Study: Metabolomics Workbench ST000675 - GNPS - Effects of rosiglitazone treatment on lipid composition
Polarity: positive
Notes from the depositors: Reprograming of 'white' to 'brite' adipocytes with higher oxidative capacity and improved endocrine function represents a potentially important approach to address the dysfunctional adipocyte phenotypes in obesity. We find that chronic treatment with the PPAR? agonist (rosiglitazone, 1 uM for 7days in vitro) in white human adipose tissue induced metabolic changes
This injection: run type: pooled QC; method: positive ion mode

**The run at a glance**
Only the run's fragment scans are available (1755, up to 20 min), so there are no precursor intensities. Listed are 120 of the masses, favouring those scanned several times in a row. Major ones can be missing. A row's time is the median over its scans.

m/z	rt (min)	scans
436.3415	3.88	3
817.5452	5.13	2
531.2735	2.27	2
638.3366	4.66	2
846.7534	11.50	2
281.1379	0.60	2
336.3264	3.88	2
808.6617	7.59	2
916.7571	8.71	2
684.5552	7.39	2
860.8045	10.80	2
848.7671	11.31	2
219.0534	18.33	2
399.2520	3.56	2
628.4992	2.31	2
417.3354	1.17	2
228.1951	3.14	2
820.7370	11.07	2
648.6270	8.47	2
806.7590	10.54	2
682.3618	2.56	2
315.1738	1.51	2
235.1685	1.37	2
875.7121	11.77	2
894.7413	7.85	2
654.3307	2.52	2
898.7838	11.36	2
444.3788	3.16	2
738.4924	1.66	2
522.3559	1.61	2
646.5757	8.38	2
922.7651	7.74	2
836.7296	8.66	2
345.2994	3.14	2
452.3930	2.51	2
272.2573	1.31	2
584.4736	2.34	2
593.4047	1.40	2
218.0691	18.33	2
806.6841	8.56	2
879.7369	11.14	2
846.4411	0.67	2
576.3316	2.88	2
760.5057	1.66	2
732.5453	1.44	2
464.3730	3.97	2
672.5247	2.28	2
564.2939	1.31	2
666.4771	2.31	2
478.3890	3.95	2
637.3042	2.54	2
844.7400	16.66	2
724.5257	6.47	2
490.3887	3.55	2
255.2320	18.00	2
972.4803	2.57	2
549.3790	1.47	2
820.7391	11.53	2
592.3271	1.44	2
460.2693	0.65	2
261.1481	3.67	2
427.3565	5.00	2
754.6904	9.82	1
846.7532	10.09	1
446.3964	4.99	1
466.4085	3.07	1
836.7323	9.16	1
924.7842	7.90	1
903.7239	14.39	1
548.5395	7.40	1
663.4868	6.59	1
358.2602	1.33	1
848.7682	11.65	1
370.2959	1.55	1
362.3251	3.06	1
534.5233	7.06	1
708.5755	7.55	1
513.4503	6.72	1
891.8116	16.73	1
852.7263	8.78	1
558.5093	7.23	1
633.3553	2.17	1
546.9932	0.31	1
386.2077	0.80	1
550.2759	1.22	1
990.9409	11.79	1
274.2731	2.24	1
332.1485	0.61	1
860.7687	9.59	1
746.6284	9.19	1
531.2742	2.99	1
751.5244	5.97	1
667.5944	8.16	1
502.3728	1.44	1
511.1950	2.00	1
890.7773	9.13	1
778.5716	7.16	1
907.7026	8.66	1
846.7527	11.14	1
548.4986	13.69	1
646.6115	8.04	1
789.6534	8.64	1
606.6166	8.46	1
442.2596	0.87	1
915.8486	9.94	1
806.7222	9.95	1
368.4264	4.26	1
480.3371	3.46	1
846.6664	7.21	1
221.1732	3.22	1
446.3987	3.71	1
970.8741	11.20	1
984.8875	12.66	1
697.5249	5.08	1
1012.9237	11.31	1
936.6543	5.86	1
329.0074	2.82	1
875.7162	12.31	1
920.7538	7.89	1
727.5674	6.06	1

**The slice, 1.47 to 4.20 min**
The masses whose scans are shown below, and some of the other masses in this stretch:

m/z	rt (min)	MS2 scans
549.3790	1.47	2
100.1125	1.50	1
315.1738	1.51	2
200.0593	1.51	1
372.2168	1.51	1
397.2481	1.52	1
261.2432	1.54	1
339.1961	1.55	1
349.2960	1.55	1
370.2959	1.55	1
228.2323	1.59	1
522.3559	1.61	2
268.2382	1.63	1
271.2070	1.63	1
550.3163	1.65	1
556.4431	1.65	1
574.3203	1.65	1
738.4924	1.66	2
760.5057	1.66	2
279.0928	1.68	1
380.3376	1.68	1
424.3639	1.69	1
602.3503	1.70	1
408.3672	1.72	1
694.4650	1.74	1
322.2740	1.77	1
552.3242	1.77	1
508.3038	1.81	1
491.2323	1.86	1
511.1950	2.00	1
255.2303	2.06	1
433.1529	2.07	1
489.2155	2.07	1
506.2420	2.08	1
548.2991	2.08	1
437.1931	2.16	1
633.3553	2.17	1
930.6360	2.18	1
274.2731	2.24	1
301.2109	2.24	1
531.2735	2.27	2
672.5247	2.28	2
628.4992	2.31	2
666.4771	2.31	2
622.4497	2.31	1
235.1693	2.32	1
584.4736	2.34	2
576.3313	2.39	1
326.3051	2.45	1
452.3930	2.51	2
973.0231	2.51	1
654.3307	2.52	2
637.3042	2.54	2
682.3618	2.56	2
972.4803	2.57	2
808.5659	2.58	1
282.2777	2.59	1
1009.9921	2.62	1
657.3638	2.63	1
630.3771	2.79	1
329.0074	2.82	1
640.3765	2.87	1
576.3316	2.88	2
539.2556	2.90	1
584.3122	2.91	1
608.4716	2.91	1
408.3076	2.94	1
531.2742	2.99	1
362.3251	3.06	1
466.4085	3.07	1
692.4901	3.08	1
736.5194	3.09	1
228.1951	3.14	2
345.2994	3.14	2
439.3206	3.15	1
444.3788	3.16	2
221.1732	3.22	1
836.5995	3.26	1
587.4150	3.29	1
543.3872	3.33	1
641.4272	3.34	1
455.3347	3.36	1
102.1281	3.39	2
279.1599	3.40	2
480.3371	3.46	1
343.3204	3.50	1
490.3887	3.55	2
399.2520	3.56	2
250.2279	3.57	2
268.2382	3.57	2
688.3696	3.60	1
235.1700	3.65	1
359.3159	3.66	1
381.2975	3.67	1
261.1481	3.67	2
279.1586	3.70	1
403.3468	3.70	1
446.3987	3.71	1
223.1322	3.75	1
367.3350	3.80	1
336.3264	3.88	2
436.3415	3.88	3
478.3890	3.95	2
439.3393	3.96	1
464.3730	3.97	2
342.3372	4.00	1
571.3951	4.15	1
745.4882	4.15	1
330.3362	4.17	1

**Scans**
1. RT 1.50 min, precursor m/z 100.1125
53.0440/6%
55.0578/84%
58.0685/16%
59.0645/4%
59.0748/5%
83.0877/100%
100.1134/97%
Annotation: The ion is C6H14N+.

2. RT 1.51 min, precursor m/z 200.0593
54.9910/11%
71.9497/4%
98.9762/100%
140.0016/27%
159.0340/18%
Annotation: Reads as calcium adduct ion (CaC7H14NO3+). (p = 0.58)

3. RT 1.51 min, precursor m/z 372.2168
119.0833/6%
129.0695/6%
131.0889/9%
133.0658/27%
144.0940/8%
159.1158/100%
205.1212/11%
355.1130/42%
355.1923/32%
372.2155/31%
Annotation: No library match. Formula: undetermined. Mass differences fit NH3 to 355.1923. Low-mass fragments fit 129.0695 C10H9+.

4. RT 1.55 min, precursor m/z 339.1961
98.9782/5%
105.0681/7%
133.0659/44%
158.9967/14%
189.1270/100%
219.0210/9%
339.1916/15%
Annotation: The ion is C22H27O3+. (p = 0.99).
Peaks: 133.0659: C9H9O+; 189.1270: C13H17O+

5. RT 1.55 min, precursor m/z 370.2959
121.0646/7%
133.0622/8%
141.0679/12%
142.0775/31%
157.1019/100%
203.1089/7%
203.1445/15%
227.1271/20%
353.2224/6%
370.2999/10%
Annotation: Ion formula probably C21H40NO4+. (p = 0.59).
Peaks: 121.0646: C8H9O+; 142.0775: C11H10+•; 157.1019: C12H13+; 203.1445: C14H19O+; 227.1271: C12H19O4+; 370.2999: C21H40NO4+ (precursor)
Candidates for C21H36O4 [M+NH4]+, with the chance of each: 21% 2-[2-[2-(4-nonylphenoxy)ethoxy]ethoxy]ethanol, CCCCCCCCCc1ccc(OCCOCCOCCO)cc1; 4% CCCCCCC(C)(C)c1ccc(OCCOCCOCCO)cc1; 75% something else

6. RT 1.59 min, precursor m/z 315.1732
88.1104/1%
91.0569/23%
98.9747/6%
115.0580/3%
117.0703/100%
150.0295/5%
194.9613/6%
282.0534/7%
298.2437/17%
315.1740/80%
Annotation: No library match. Candidate ion formulas, none certain: C15H27N2O3S+, score 0.14. Low-mass fragments fit 117.0703 C9H9+.

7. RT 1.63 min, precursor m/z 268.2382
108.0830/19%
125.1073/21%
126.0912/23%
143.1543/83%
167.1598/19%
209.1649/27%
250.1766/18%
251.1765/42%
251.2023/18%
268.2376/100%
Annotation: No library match. Formula: undetermined. Mass differences fit C3H9N to 209.1649. Low-mass fragments fit 143.1543 C8H19N2+, 125.1073 C7H13N2+.

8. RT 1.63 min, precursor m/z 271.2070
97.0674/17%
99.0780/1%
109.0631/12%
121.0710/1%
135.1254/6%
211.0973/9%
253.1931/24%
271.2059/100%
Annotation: The ion is C19H27O+. This scan alone may not settle the call.

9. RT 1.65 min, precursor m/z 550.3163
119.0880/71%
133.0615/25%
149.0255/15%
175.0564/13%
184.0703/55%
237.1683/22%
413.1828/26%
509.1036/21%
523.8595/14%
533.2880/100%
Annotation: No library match. Formula: undetermined.

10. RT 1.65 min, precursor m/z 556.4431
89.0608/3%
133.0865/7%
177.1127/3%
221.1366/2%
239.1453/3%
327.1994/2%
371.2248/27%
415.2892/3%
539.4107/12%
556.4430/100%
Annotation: The ion is C28H62NO9+. This scan alone may not settle the call.

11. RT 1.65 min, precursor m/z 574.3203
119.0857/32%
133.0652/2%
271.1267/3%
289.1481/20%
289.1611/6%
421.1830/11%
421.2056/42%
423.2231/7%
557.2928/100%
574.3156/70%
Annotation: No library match. Formula: undetermined. Low-mass fragments fit 119.0857 C9H11+.

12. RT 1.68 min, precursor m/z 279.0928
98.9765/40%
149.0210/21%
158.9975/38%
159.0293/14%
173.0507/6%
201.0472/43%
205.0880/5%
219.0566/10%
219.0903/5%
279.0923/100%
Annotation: Triphenylphosphine oxide, O=P(c1ccccc1)(c1ccccc1)c1ccccc1 or a close isomer (C18H15OP, [M+H]+).

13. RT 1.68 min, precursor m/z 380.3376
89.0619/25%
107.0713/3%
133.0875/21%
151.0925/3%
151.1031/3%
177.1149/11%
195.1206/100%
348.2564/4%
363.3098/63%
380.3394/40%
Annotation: Ion formula probably C20H46NO5+. This scan alone may not settle the call.

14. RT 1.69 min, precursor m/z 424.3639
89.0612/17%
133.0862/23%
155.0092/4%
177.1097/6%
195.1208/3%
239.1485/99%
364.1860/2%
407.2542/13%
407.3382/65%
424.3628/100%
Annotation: Likely Laureth-5, CCCCCCCCCCCCOCCOCCOCCOCCOCCO or a close isomer (C22H46O6, [M+NH4]+). (p = 0.78). Likely class: Organooxygen compounds.
Peaks: 239.1485: C10H23O6+; 407.3382: C22H47O6+ (NH3 lost); 424.3628: C22H50NO6+ (precursor)

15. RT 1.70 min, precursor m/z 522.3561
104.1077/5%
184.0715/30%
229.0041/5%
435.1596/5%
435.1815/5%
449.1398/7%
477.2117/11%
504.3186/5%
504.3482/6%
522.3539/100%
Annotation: The ion is C26H53NO7P+. This scan alone may not settle the call.

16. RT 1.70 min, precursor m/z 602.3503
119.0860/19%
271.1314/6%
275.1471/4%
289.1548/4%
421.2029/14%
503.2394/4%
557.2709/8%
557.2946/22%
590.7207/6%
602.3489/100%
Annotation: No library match. Formula: undetermined. Mass differences fit C2H7N to 557.2946. Low-mass fragments fit 119.0860 C9H11+.

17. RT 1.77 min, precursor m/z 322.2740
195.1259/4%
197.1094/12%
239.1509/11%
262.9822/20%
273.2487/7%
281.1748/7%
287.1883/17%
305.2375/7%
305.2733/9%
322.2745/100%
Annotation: Ion formula probably C20H36NO2+.

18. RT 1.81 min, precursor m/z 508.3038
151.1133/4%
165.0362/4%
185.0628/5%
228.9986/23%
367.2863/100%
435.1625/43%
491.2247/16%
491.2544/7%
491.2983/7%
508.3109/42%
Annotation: The ion is C24H47NO8P+. (p = 0.97). Likely class: Glycerophospholipids.
Peaks: 367.2863: C22H39O4+

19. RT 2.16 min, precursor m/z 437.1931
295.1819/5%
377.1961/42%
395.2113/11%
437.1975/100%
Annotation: The ion is C24H30NaO6+. (p = 0.94)

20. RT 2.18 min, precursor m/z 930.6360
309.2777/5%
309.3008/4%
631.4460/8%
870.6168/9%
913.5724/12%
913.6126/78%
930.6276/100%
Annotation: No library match. Formula: undetermined. Mass differences fit NH3 to 913.6126, C2H4O2 to 870.6168.

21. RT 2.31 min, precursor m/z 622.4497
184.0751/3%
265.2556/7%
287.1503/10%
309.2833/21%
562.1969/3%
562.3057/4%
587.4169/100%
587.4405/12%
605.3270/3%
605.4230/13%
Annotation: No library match. Formula: undetermined. Mass differences fit NH3 to 605.4230, H2O + NH3 to 587.4169.

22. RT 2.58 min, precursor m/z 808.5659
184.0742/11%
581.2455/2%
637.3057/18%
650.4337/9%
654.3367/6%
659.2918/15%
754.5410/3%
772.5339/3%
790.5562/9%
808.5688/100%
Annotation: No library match. Formula: undetermined. Mass differences fit H2O to 790.5562, 3 H2O to 754.5410.

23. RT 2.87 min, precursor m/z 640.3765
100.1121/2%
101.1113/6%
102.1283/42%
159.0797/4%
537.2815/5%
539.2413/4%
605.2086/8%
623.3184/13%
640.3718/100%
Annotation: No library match. Formula: undetermined. Low-mass fragments fit 102.1283 C6H16N+, 100.1121 C6H14N+.

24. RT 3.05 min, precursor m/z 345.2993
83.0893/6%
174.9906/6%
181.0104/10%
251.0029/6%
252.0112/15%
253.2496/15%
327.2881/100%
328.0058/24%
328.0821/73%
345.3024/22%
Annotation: The ion is C20H41O4+. This scan alone may not settle the call.

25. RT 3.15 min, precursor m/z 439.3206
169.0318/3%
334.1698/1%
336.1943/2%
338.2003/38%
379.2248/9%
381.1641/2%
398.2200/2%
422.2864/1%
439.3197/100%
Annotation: Ion formula probably C22H48O6P+. This scan alone may not settle the call.

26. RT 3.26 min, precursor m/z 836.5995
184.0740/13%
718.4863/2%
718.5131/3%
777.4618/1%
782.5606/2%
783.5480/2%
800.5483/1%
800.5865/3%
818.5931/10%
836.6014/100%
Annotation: A weak lead: PC 36:1;O3, C44H86NO11P, [M+H]+. (p = 0.54).
Peaks: 184.0740: C5H15NO4P+; 782.5606: C40H81NO11P+ (C4H6 lost); 818.5931: C44H85NO10P+ (H2O lost); 836.6014: C44H87NO11P+ (precursor)

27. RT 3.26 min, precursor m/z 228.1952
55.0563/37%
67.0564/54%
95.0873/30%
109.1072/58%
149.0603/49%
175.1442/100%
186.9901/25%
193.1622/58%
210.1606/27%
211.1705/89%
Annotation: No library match. Formula: undetermined. Mass differences fit NH3 to 211.1705.

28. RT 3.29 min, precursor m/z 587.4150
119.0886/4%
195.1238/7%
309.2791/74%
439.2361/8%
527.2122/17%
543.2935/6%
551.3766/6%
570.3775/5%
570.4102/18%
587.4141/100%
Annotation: Tentatively Tween 80, CCCCCCCCC=CCCCCCCCC(=O)OCCOCC(OCCO)C1OCC(OCCO)C1OCCO or a related isomer (C32H60O10, [M+H-H2O]+). (p = 0.59).
Peaks: 195.1238: C8H19O5+; 309.2791: C20H37O2+; 587.4141: C32H59O9+ (precursor)
Candidates for C32H60O10 [M+H-H2O]+, with the chance of each: 28% Tween 80, CCCCCCCCC=CCCCCCCCC(=O)OCCOCC(OCCO)C1OCC(OCCO)C1OCCO; 72% something else

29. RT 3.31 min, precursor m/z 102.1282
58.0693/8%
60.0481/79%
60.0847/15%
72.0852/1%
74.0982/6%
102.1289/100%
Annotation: Ion formula probably C6H16N+.

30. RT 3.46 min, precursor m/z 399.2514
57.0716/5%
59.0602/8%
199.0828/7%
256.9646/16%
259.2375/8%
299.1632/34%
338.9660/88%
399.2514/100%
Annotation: Ion formula probably C18H40O7P+.

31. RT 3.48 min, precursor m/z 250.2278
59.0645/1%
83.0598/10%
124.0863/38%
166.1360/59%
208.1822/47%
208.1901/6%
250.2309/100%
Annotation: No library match. Formula: undetermined. Mass differences fit C3H6 to 208.1822. Low-mass fragments fit 83.0598 C4H7N2+.

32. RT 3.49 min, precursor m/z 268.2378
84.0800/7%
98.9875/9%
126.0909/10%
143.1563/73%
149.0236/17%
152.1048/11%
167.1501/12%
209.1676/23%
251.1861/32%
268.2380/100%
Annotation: Ion formula probably C15H30N3O+. Another ion of the same compound would help confirm this. Some main peaks are unassigned, so the spectrum may be mixed.

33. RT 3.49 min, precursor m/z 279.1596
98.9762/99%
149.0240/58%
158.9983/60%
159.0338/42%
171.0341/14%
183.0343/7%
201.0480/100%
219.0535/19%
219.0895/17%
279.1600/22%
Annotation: Reads as calcium adduct ion (CaC10H27N2O4+). (p = 0.73)

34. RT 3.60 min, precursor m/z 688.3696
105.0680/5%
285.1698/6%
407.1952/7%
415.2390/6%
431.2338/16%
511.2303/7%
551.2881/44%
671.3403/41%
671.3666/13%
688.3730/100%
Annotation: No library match. Formula: undetermined.

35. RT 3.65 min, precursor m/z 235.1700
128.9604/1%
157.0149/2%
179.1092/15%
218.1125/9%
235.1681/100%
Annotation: Ion formula probably C15H23O2+. This scan alone may not settle the call.

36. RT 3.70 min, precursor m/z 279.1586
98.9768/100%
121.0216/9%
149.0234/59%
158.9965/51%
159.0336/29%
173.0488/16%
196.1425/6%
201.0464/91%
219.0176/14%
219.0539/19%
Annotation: Ion formula probably C16H23O4+. May be an in-source fragment.

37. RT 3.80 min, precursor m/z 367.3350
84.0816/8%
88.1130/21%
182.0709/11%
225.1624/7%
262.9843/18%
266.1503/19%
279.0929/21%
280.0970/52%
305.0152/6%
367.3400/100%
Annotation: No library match. Formula: undetermined. Low-mass fragments fit 88.1130 C5H14N+, 84.0816 C5H10N+. Often a marker: 84.0816 (lysine or pipecolate immonium); isomers are possible.

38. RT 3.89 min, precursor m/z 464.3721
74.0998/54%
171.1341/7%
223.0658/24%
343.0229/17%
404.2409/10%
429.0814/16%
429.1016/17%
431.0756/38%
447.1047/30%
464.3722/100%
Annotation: The ion is C28H50NO4+. This scan alone may not settle the call.

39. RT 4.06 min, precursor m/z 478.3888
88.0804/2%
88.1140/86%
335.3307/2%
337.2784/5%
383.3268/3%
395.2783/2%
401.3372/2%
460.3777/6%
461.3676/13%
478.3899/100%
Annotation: Ion formula probably C29H52NO4+. This scan alone may not settle the call.

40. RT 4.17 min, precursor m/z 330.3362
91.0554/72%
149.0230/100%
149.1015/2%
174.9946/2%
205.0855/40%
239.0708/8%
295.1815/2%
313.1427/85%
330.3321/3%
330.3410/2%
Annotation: Ion formula probably C20H44NO2+. Some main peaks are unassigned, so the spectrum may be mixed.

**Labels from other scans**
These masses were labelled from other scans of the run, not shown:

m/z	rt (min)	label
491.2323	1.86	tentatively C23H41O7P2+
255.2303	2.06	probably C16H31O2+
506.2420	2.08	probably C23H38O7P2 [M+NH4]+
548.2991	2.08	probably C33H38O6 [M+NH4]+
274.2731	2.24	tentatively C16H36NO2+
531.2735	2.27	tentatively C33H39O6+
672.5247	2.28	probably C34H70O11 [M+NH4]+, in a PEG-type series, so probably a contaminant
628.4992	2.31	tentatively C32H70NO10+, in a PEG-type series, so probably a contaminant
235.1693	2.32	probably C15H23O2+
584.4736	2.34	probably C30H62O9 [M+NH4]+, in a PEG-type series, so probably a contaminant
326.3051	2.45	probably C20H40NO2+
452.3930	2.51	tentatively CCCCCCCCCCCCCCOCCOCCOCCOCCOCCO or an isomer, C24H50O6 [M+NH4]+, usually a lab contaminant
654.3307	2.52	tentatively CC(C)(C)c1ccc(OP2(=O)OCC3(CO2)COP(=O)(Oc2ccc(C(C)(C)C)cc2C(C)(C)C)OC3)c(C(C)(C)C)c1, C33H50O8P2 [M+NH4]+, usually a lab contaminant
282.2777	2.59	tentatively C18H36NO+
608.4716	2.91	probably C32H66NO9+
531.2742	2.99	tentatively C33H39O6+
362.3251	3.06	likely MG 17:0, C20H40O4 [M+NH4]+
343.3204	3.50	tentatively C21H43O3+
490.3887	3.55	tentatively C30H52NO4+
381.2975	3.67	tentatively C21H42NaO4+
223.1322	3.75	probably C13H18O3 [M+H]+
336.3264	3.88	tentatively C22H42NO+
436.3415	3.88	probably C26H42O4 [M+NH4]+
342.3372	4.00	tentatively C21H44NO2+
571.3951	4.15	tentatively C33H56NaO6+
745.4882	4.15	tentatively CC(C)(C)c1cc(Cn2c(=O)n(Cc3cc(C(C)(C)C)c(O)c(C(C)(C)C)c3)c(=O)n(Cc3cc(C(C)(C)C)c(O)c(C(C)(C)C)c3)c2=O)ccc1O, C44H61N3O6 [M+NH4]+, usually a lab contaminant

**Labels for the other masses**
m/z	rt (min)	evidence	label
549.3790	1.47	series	probably an ethoxylated polymer, in a series 44.026 Da apart in neutral mass
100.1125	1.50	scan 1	probably C6H14N+
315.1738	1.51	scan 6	unlabelled
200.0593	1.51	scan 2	probably a calcium adduct ion
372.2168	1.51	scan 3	unlabelled
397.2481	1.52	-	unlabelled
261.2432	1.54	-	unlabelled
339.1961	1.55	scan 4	C22H27O3+
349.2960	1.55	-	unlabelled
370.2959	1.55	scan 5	tentatively C21H40NO4+, in a PEG-type series, so probably a contaminant
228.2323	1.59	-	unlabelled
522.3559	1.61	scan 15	probably C26H53NO7P+
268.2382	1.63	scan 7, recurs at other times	unlabelled (perhaps background, or a peak's tail)
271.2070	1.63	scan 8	probably C19H27O+
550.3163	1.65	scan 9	unlabelled
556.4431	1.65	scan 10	probably C28H62NO9+, in a PEG-type series, so probably a contaminant
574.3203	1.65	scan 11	unlabelled
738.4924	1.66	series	probably an ethoxylated polymer, in a series 44.026 Da apart in neutral mass
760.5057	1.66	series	probably an ethoxylated polymer, in a series 44.026 Da apart in neutral mass
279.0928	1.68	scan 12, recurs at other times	likely Triphenylphosphine oxide or an isomer, C18H15OP [M+H]+, usually a lab contaminant (perhaps background, or a peak's tail)
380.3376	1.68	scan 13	tentatively C20H46NO5+, in a PEG-type series, so probably a contaminant
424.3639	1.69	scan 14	likely Laureth-5 or an isomer, C22H46O6 [M+NH4]+, usually a lab contaminant
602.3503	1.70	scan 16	unlabelled
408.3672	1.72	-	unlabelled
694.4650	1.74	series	probably an ethoxylated polymer, in a series 44.026 Da apart in neutral mass
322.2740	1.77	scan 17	tentatively C20H36NO2+
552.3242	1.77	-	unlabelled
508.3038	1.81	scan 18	C24H47NO8P+
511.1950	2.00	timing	probably [M+Na]+ of the molecule that gives 506.2420 (C23H38O7P2)
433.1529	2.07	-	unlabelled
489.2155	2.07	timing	probably [M+H]+ of the molecule that gives 506.2420 (C23H38O7P2)
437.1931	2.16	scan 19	C24H30NaO6+
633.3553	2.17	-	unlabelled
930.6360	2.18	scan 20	unlabelled
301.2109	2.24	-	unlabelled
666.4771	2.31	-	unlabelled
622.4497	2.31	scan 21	unlabelled
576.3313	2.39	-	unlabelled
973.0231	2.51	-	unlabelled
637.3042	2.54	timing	probably [M+H]+ of the molecule that gives 654.3307 (C33H50O8P2), usually a lab contaminant
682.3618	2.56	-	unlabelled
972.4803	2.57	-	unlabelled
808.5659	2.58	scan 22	unlabelled
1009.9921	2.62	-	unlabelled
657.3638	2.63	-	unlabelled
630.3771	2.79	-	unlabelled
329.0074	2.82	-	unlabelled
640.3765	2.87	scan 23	unlabelled
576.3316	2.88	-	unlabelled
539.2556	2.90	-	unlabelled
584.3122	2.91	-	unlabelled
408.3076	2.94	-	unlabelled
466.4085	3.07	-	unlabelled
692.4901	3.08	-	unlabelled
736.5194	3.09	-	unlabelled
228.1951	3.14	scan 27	unlabelled
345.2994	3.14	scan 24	probably C20H41O4+
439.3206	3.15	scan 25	tentatively C22H48O6P+
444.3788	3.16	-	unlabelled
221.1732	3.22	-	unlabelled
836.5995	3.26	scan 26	tentatively PC 36:1;O3, C44H86NO11P [M+H]+
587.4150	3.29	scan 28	tentatively Tween 80 or an isomer, C32H60O10 [M+H-H2O]+, usually a lab contaminant
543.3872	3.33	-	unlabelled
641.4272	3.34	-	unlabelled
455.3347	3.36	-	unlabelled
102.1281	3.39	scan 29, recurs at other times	tentatively C6H16N+ (perhaps background, or a peak's tail)
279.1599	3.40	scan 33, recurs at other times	probably a calcium adduct ion (perhaps background, or a peak's tail)
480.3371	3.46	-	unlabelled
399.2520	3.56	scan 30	tentatively C18H40O7P+
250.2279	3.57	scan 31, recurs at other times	unlabelled (perhaps background, or a peak's tail)
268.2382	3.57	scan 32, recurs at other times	tentatively C15H30N3O+ (the spectrum may be mixed) (perhaps background, or a peak's tail)
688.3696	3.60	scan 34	unlabelled
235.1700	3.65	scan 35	tentatively C15H23O2+
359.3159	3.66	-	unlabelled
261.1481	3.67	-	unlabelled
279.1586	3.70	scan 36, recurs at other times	tentatively C16H23O4+ (perhaps background, or a peak's tail)
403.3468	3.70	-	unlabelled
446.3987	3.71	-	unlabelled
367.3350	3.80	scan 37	unlabelled
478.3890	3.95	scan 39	tentatively C29H52NO4+
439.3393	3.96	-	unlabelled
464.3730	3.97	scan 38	probably C28H50NO4+
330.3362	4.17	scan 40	tentatively C20H44NO2+ (the spectrum may be mixed)

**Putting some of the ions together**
- At 2.08 min, 3 masses probably come from one molecule, C23H38O7P2: 506.2420 [M+NH4]+, 489.2155 [M+H]+ and 511.1950 [M+Na]+.
- At 2.52 min, 2 masses probably come from one molecule, tentatively CC(C)(C)c1ccc(OP2(=O)OCC3(CO2)COP(=O)(Oc2ccc(C(C)(C)C)cc2C(C)(C)C)OC3)c(C(C)(C)C)c1 (C33H50O8P2), usually a lab contaminant: 654.3307 [M+NH4]+ and 637.3042 [M+H]+.